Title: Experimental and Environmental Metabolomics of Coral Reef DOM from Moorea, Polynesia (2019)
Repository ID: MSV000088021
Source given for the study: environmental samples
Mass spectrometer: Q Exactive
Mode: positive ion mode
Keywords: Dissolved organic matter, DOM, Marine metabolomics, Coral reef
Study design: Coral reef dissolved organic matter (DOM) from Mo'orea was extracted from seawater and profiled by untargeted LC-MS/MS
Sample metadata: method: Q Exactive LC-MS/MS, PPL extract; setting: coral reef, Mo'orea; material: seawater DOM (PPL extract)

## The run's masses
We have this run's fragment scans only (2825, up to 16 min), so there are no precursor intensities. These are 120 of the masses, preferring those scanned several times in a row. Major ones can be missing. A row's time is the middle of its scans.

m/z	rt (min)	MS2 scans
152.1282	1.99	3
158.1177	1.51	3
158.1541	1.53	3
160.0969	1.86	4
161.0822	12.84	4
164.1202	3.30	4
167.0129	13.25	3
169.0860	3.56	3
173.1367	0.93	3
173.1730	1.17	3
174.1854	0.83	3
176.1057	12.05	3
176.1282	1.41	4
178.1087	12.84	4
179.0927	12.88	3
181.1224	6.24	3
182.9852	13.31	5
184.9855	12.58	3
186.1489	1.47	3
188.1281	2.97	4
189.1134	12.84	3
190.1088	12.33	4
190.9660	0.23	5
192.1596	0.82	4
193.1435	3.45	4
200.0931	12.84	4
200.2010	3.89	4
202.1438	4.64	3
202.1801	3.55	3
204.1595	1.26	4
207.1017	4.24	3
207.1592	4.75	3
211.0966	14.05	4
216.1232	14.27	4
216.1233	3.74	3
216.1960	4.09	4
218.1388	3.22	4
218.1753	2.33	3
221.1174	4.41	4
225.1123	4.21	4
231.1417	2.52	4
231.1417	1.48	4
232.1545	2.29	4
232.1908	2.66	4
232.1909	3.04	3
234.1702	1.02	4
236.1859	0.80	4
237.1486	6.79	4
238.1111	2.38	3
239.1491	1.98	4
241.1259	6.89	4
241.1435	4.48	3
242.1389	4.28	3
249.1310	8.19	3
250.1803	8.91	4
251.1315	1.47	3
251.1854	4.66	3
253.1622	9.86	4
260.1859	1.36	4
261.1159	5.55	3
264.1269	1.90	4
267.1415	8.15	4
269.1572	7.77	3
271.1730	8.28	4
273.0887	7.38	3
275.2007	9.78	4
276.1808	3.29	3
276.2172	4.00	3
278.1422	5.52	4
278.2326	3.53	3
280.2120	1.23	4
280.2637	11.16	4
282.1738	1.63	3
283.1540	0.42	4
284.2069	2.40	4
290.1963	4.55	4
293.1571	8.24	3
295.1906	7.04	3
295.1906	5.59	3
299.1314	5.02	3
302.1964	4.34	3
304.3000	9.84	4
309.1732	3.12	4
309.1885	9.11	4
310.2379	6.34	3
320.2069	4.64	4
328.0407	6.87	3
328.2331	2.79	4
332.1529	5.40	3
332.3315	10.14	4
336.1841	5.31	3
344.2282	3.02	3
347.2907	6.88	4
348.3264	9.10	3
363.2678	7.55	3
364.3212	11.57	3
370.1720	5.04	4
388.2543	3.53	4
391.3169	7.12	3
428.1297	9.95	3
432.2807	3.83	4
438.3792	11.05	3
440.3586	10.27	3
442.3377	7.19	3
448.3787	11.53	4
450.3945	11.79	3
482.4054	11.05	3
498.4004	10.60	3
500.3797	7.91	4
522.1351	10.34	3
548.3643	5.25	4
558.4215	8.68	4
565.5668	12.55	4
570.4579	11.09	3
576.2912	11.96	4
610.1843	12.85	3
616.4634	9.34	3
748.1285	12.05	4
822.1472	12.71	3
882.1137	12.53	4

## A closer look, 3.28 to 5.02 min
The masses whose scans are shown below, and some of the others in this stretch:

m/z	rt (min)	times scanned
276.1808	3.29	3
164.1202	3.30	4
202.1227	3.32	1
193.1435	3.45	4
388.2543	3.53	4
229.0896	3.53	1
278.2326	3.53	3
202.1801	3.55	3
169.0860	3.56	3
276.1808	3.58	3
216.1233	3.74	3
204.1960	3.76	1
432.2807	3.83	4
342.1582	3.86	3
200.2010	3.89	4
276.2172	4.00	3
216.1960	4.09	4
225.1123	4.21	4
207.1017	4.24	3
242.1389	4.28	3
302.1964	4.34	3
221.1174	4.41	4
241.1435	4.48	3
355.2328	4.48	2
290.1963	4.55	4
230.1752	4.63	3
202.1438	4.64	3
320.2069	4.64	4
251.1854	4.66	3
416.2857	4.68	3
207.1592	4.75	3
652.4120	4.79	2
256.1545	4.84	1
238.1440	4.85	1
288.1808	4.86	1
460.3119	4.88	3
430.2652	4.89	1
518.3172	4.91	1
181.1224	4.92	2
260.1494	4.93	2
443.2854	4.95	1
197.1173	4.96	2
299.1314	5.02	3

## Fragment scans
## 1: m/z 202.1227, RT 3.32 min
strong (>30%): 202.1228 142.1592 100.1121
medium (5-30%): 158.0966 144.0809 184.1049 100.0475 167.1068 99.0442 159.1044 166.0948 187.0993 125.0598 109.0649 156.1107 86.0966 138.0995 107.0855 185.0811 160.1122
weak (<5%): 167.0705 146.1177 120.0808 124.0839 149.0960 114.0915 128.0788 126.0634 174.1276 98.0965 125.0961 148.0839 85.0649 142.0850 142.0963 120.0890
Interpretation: Ion formula probably C13H16NO+.

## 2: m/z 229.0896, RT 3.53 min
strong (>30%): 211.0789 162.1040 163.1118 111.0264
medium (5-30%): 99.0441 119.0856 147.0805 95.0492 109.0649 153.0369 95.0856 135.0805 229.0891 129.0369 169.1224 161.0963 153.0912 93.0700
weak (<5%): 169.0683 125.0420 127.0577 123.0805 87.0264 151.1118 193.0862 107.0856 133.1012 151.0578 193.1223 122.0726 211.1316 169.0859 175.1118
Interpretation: Ion C11H17O3S+, likely [M+H]+ of C11H16O3S; structure open. Confidence 0.92.
Annotated peaks:
93.0700 C7H9+ (loss of C4H8O3S)
95.0492 C6H7O+ (loss of C5H10O2S)
95.0856 C7H11+ (loss of C4H6O3S)
99.0441 C5H7O2+ (loss of C6H10OS)
109.0649 C7H9O+ (loss of C4H8O2S)
111.0264 C6H7S+ (loss of C5H10O3)
119.0856 C9H11+ (loss of C2H6O3S)
125.0420 C7H9S+ (loss of C4H8O3)
127.0577 C7H11S+ (loss of C4H6O3)
129.0369 C6H9OS+ (loss of C5H8O2)
135.0805 C9H11O+ (loss of C2H6O2S)
147.0805 C10H11O+
153.0369 C8H9OS+ (loss of C3H8O2)
153.0912 C9H13O2+ (loss of C2H4OS)
161.0963 C11H13O+
162.1040 C11H14O+•
163.1118 C11H15O+ (loss of H2O2S)
169.0683 C9H13OS+ (loss of C2H4O2)
169.1224 C10H17O2+ (loss of COS)
211.0789 C11H15O2S+ (loss of H2O)
229.0891 C11H17O3S+ precursor

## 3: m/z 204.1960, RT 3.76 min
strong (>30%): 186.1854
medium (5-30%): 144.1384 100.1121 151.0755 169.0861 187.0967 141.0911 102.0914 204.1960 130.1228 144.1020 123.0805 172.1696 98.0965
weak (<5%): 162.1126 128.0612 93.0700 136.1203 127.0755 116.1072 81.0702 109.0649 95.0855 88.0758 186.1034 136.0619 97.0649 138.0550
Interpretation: Ion formula probably C11H26NO2+. Confidence 0.88.
Annotated peaks:
93.0700 C7H9+
98.0965 C6H12N+
100.1121 C6H14N+ (loss of C5H12O2)
102.0914 C5H12NO+ (loss of C6H14O)
130.1228 C7H16NO+ (loss of C4H10O)
144.1384 C8H18NO+ (loss of C3H8O)
172.1696 C10H22NO+ (loss of CH4O)
186.1854 C11H24NO+ (loss of H2O)
204.1960 C11H26NO2+ precursor

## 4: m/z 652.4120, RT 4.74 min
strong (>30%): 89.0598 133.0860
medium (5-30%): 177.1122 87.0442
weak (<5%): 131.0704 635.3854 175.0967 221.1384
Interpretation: Level 3: C28H58O15 | [M+NH4]+ | HO-PEG14-OH or isomer | OCCOCCOCCOCCOCCOCCOCCOCCOCCOCCOCCOCCOCCOCCO.
Annotated peaks:
87.0442 C4H7O2+
89.0598 C4H9O2+
131.0704 C6H11O3+
133.0860 C6H13O3+
175.0967 C8H15O4+
177.1122 C8H17O4+
221.1384 C10H21O5+
635.3854 C28H59O15+ (loss of NH3)

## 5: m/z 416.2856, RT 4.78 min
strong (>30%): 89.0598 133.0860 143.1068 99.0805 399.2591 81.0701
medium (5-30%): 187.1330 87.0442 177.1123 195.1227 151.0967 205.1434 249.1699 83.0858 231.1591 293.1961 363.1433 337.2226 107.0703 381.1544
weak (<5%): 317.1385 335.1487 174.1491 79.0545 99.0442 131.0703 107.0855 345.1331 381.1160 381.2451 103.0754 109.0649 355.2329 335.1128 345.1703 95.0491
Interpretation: Ion C18H42NO9+, likely [M+NH4]+ of C18H38O9; structure open. Confidence 1.00. Class: Organooxygen compounds.
Annotated peaks:
81.0701 C6H9+
83.0858 C6H11+
87.0442 C4H7O2+
89.0598 C4H9O2+
99.0805 C6H11O+
107.0703 C4H11O3+
133.0860 C6H13O3+
143.1068 C8H15O2+
151.0967 C6H15O4+
177.1123 C8H17O4+
187.1330 C10H19O3+
195.1227 C8H19O5+
205.1434 C10H21O4+
337.2226 C16H33O7+
399.2591 C18H39O9+ (loss of NH3)

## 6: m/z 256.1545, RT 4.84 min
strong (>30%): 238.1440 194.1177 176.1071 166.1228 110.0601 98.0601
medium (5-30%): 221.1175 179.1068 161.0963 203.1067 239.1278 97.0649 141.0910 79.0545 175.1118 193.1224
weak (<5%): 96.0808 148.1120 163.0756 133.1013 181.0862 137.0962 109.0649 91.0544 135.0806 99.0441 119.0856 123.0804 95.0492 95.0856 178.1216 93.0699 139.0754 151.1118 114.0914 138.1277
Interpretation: Composition C13H22NO4+; not identified further. Confidence 0.97.
Annotated peaks:
79.0545 C6H7+ (loss of C7H15NO4)
96.0808 C6H10N+ (loss of C7H12O4)
97.0649 C6H9O+ (loss of C7H13NO3)
98.0601 C5H8NO+ (loss of C8H14O3)
110.0601 C6H8NO+ (loss of C7H14O3)
133.1013 C10H13+ (loss of C3H9NO4)
141.0910 C8H13O2+ (loss of C5H9NO2)
148.1120 C10H14N+ (loss of C3H8O4)
161.0963 C11H13O+
163.0756 C10H11O2+
166.1228 C10H16NO+ (loss of C3H6O3)
175.1118 C12H15O+
176.1071 C11H14NO+
179.1068 C11H15O2+ (loss of C2H7NO2)
181.0862 C10H13O3+ (loss of C3H9NO)
193.1224 C12H17O2+ (loss of CH5NO2)
194.1177 C11H16NO2+ (loss of C2H6O2)
203.1067 C13H15O2+ (loss of 2 H2O + NH3)
221.1175 C13H17O3+ (loss of H2O + NH3)
238.1440 C13H20NO3+ (loss of H2O)
239.1278 C13H19O4+ (loss of NH3)

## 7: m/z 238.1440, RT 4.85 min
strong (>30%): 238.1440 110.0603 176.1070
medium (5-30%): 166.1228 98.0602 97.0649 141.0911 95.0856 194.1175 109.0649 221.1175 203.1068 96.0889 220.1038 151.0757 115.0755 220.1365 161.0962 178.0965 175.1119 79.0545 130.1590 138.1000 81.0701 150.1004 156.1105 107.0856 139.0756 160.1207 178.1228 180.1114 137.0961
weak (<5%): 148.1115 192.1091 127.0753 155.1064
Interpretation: Composition C13H20NO3+; not identified further. Confidence 0.99.
Annotated peaks:
79.0545 C6H7+ (loss of C7H13NO3)
81.0701 C6H9+ (loss of C7H11NO3)
95.0856 C7H11+ (loss of C6H9NO3)
97.0649 C6H9O+ (loss of C7H11NO2)
98.0602 C5H8NO+ (loss of C8H12O2)
107.0856 C8H11+ (loss of C5H9NO3)
109.0649 C7H9O+ (loss of C6H11NO2)
110.0603 C6H8NO+ (loss of C7H12O2)
115.0755 C6H11O2+ (loss of C7H9NO)
127.0753 C7H11O2+ (loss of C6H9NO)
137.0961 C9H13O+ (loss of C4H7NO2)
139.0756 C8H11O2+ (loss of C5H9NO)
141.0911 C8H13O2+ (loss of C5H7NO)
148.1115 C10H14N+ (loss of C3H6O3)
151.0757 C9H11O2+ (loss of C4H9NO)
155.1064 C9H15O2+ (loss of C4H5NO)
161.0962 C11H13O+ (loss of C2H7NO2)
166.1228 C10H16NO+ (loss of C3H4O2)
175.1119 C12H15O+ (loss of CH5NO2)
176.1070 C11H14NO+ (loss of C2H6O2)
178.1228 C11H16NO+ (loss of C2H4O2)
194.1175 C11H16NO2+ (loss of C2H4O)
203.1068 C13H15O2+ (loss of H2O + NH3)
221.1175 C13H17O3+ (loss of NH3)
238.1440 C13H20NO3+ precursor

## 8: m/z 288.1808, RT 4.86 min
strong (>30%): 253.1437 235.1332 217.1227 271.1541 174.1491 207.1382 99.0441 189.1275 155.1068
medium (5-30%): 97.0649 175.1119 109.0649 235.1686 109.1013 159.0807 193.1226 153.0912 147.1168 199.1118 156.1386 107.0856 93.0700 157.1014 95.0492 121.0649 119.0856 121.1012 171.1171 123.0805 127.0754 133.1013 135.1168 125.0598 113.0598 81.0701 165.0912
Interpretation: Composition C14H26NO5+; not identified further. Confidence 1.00.
Annotated peaks:
81.0701 C6H9+
93.0700 C7H9+ (loss of C7H17NO5)
95.0492 C6H7O+ (loss of C8H19NO4)
97.0649 C6H9O+ (loss of C8H17NO4)
99.0441 C5H7O2+ (loss of C9H19NO3)
107.0856 C8H11+ (loss of C6H15NO5)
109.0649 C7H9O+ (loss of C7H17NO4)
109.1013 C8H13+ (loss of C6H13NO5)
113.0598 C6H9O2+ (loss of C8H17NO3)
119.0856 C9H11+
121.0649 C8H9O+
125.0598 C7H9O2+ (loss of C7H17NO3)
127.0754 C7H11O2+ (loss of C7H15NO3)
133.1013 C10H13+
135.1168 C10H15+ (loss of C4H11NO5)
147.1168 C11H15+
153.0912 C9H13O2+ (loss of C5H13NO3)
155.1068 C9H15O2+ (loss of C5H11NO3)
156.1386 C9H18NO+ (loss of C5H8O4)
157.1014 C12H13+
159.0807 C11H11O+
171.1171 C13H15+
174.1491 C9H20NO2+ (loss of C5H6O3)
175.1119 C12H15O+
189.1275 C13H17O+
193.1226 C12H17O2+
199.1118 C14H15O+
207.1382 C13H19O2+
217.1227 C14H17O2+
235.1332 C14H19O3+ (loss of 2 H2O + NH3)
253.1437 C14H21O4+ (loss of H2O + NH3)
271.1541 C14H23O5+ (loss of NH3)

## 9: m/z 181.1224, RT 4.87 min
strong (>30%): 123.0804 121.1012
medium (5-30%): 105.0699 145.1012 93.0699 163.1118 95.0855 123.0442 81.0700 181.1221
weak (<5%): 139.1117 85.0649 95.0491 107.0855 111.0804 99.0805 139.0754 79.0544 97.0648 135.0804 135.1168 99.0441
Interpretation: Composition C11H17O2+; not identified further. Confidence 1.00.
Annotated peaks:
81.0700 C6H9+ (loss of C5H8O2)
85.0649 C5H9O+ (loss of C6H8O)
93.0699 C7H9+ (loss of C4H8O2)
95.0491 C6H7O+ (loss of C5H10O)
95.0855 C7H11+ (loss of C4H6O2)
105.0699 C8H9+ (loss of C3H8O2)
107.0855 C8H11+ (loss of C3H6O2)
123.0442 C7H7O2+ (loss of C4H10)
139.1117 C9H15O+ (loss of C2H2O)
145.1012 C11H13+ (loss of 2 H2O)
163.1118 C11H15O+ (loss of H2O)
181.1221 C11H17O2+ precursor

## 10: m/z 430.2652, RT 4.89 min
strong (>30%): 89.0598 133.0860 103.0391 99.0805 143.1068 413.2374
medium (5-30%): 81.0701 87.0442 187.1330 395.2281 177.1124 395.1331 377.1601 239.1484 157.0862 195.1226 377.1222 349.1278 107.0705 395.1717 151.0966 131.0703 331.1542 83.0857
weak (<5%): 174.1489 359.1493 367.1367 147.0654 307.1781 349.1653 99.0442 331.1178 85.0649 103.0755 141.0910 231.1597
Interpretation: Ion C18H40NO10+, likely [M+NH4]+ of C18H36O10; structure open. Confidence 0.98.
Annotated peaks:
81.0701 C6H9+
83.0857 C6H11+
85.0649 C5H9O+
87.0442 C4H7O2+
89.0598 C4H9O2+
99.0442 C5H7O2+
99.0805 C6H11O+
103.0391 C4H7O3+
107.0705 C4H11O3+
131.0703 C6H11O3+
133.0860 C6H13O3+
143.1068 C8H15O2+
147.0654 C6H11O4+
151.0966 C6H15O4+
157.0862 C8H13O3+
174.1489 C9H20NO2+
177.1124 C8H17O4+
187.1330 C10H19O3+
195.1226 C8H19O5+
239.1484 C10H23O6+ (loss of C8H17NO4)
395.2281 C18H35O9+ (loss of H2O + NH3)
413.2374 C18H37O10+ (loss of NH3)

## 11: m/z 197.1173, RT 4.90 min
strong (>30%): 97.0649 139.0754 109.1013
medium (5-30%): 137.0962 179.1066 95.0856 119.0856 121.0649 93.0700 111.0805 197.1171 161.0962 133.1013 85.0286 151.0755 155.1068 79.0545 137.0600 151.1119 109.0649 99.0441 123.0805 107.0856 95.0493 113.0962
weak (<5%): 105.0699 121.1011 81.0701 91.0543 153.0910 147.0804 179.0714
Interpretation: Composition C11H17O3+; not identified further. Confidence 0.99.
Annotated peaks:
79.0545 C6H7+ (loss of C5H10O3)
85.0286 C4H5O2+ (loss of C7H12O)
93.0700 C7H9+ (loss of C4H8O3)
95.0493 C6H7O+ (loss of C5H10O2)
95.0856 C7H11+ (loss of C4H6O3)
97.0649 C6H9O+ (loss of C5H8O2)
99.0441 C5H7O2+ (loss of C6H10O)
105.0699 C8H9+ (loss of C3H8O3)
107.0856 C8H11+ (loss of C3H6O3)
109.0649 C7H9O+ (loss of C4H8O2)
109.1013 C8H13+ (loss of C3H4O3)
111.0805 C7H11O+ (loss of C4H6O2)
113.0962 C7H13O+ (loss of C4H4O2)
119.0856 C9H11+ (loss of C2H6O3)
121.0649 C8H9O+ (loss of C3H8O2)
133.1013 C10H13+ (loss of CH2O2 + H2O)
137.0600 C8H9O2+ (loss of C3H8O)
137.0962 C9H13O+ (loss of C2H4O2)
139.0754 C8H11O2+ (loss of C3H6O)
151.0755 C9H11O2+ (loss of C2H6O)
151.1119 C10H15O+ (loss of CH2O2)
155.1068 C9H15O2+ (loss of C2H2O)
161.0962 C11H13O+ (loss of 2 H2O)
179.1066 C11H15O2+ (loss of H2O)
197.1171 C11H17O3+ precursor

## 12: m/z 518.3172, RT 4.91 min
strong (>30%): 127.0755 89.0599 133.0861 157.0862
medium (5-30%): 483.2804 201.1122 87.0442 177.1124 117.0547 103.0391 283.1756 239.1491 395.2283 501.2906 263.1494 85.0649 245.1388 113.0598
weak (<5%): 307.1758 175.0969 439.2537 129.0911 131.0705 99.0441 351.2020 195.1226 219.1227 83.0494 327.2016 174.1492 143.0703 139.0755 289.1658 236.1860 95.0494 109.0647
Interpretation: Ion C22H48NO12+, likely [M+NH4]+ of C22H44O12; structure open. Confidence 0.94.
Annotated peaks:
85.0649 C5H9O+
87.0442 C4H7O2+
89.0599 C4H9O2+
103.0391 C4H7O3+
113.0598 C6H9O2+
117.0547 C5H9O3+
127.0755 C7H11O2+
129.0911 C7H13O2+
131.0705 C6H11O3+
133.0861 C6H13O3+
157.0862 C8H13O3+
175.0969 C8H15O4+
177.1124 C8H17O4+
201.1122 C10H17O4+
239.1491 C10H23O6+
245.1388 C12H21O5+
263.1494 C12H23O6+
283.1756 C12H27O7+
439.2537 C20H39O10+
483.2804 C22H43O11+ (loss of H2O + NH3)
501.2906 C22H45O12+ (loss of NH3)

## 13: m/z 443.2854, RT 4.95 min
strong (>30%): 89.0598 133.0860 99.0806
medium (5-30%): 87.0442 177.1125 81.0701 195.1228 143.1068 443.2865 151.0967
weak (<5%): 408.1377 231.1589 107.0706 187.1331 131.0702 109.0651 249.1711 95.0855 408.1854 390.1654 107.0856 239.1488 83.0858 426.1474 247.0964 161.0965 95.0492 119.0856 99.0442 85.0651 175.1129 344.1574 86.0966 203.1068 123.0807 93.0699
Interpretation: Ion C20H43O10+, likely [M+H]+ of C20H42O10; structure open. Confidence 0.96. Class: Organooxygen compounds.
Ranked candidates for C20H42O10 [M+H]+:
CCC(CO)(COCCOCCOCCO)COCCOCCOCCOCCO (in silico) 0.08
CCC(COCCOCCO)(COCCOCCO)COCCOCCOCCO 0.07
CCC(O)COCCOCCOCCOCCOCCOCCOCCOCCO 0.04
OCCOCCOCCOCCOCCCCC(O)COCCOCCOCCO (in silico) 0.03
other 0.78
Annotated peaks:
81.0701 C6H9+
87.0442 C4H7O2+
89.0598 C4H9O2+
99.0806 C6H11O+
133.0860 C6H13O3+
143.1068 C8H15O2+
151.0967 C6H15O4+
177.1125 C8H17O4+
195.1228 C8H19O5+
443.2865 C20H43O10+ precursor

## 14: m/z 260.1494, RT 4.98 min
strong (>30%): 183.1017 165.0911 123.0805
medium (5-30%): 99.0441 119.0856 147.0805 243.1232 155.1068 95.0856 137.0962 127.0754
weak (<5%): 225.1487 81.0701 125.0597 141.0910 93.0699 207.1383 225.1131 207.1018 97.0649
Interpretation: Composition C12H22NO5+; not identified further. Confidence 1.00.
Annotated peaks:
81.0701 C6H9+ (loss of C6H13NO5)
95.0856 C7H11+ (loss of C5H11NO5)
99.0441 C5H7O2+ (loss of C7H15NO3)
119.0856 C9H11+
127.0754 C7H11O2+ (loss of C5H11NO3)
137.0962 C9H13O+ (loss of C3H9NO4)
147.0805 C10H11O+
155.1068 C9H15O2+ (loss of C3H7NO3)
165.0911 C10H13O2+
183.1017 C10H15O3+ (loss of C2H7NO2)
243.1232 C12H19O5+ (loss of NH3)

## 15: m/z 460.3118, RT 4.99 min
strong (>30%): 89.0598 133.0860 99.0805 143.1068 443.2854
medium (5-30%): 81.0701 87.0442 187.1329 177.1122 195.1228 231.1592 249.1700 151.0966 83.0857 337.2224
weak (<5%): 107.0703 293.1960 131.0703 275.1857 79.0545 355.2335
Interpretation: Appears at about the same time as scan 13, and together they fit one molecule, C20H42O10, as [M+H]+ there and [M+NH4]+ here. That would make the ion C20H46NO10+.
Annotated peaks:
81.0701 C6H9+
83.0857 C6H11+
87.0442 C4H7O2+
89.0598 C4H9O2+
99.0805 C6H11O+
107.0703 C4H11O3+
133.0860 C6H13O3+
143.1068 C8H15O2+
151.0966 C6H15O4+
177.1122 C8H17O4+
187.1329 C10H19O3+
195.1228 C8H19O5+
231.1592 C12H23O4+
249.1700 C12H25O5+
443.2854 C20H43O10+ (loss of NH3)

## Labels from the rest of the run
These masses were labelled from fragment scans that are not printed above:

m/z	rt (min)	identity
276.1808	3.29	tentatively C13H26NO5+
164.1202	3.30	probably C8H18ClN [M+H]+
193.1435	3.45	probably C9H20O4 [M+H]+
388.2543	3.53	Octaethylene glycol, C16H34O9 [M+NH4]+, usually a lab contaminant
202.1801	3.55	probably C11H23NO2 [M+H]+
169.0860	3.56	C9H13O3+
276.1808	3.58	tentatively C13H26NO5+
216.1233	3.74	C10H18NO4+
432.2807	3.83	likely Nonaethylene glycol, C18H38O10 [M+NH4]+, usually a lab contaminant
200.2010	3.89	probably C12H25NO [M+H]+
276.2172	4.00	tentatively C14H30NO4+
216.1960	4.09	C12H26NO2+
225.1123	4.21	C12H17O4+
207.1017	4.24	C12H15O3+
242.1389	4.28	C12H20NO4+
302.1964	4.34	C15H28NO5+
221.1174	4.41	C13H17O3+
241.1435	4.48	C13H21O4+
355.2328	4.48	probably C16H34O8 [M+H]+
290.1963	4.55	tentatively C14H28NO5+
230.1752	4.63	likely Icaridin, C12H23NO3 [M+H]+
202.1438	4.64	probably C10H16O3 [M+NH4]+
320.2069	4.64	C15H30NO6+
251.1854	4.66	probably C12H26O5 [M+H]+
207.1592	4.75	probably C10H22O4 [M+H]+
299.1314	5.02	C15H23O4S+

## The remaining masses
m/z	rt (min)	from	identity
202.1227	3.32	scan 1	tentatively C13H16NO+
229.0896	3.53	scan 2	probably C11H16O3S [M+H]+
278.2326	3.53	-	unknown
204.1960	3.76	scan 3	tentatively C11H26NO2+
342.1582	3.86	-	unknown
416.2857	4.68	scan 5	probably C18H38O9 [M+NH4]+, in a PEG-type series, so probably a contaminant
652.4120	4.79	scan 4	tentatively HO-PEG14-OH or an isomer, C28H58O15 [M+NH4]+, usually a lab contaminant
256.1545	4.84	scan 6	C13H22NO4+
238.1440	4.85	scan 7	C13H20NO3+
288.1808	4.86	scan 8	C14H26NO5+
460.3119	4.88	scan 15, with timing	probably [M+NH4]+ of the molecule that gives 443.2854 (C20H42O10)
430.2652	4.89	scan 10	probably C18H36O10 [M+NH4]+, in a PEG-type series, so probably a contaminant
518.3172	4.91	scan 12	probably C22H44O12 [M+NH4]+, in a PEG-type series, so probably a contaminant
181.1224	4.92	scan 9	C11H17O2+
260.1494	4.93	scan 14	C12H22NO5+
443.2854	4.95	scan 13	probably C20H42O10 [M+H]+
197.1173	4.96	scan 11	C11H17O3+

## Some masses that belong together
- At 4.95 min, 2 masses probably come from one molecule, C20H42O10: 443.2854 [M+H]+ and 460.3119 [M+NH4]+.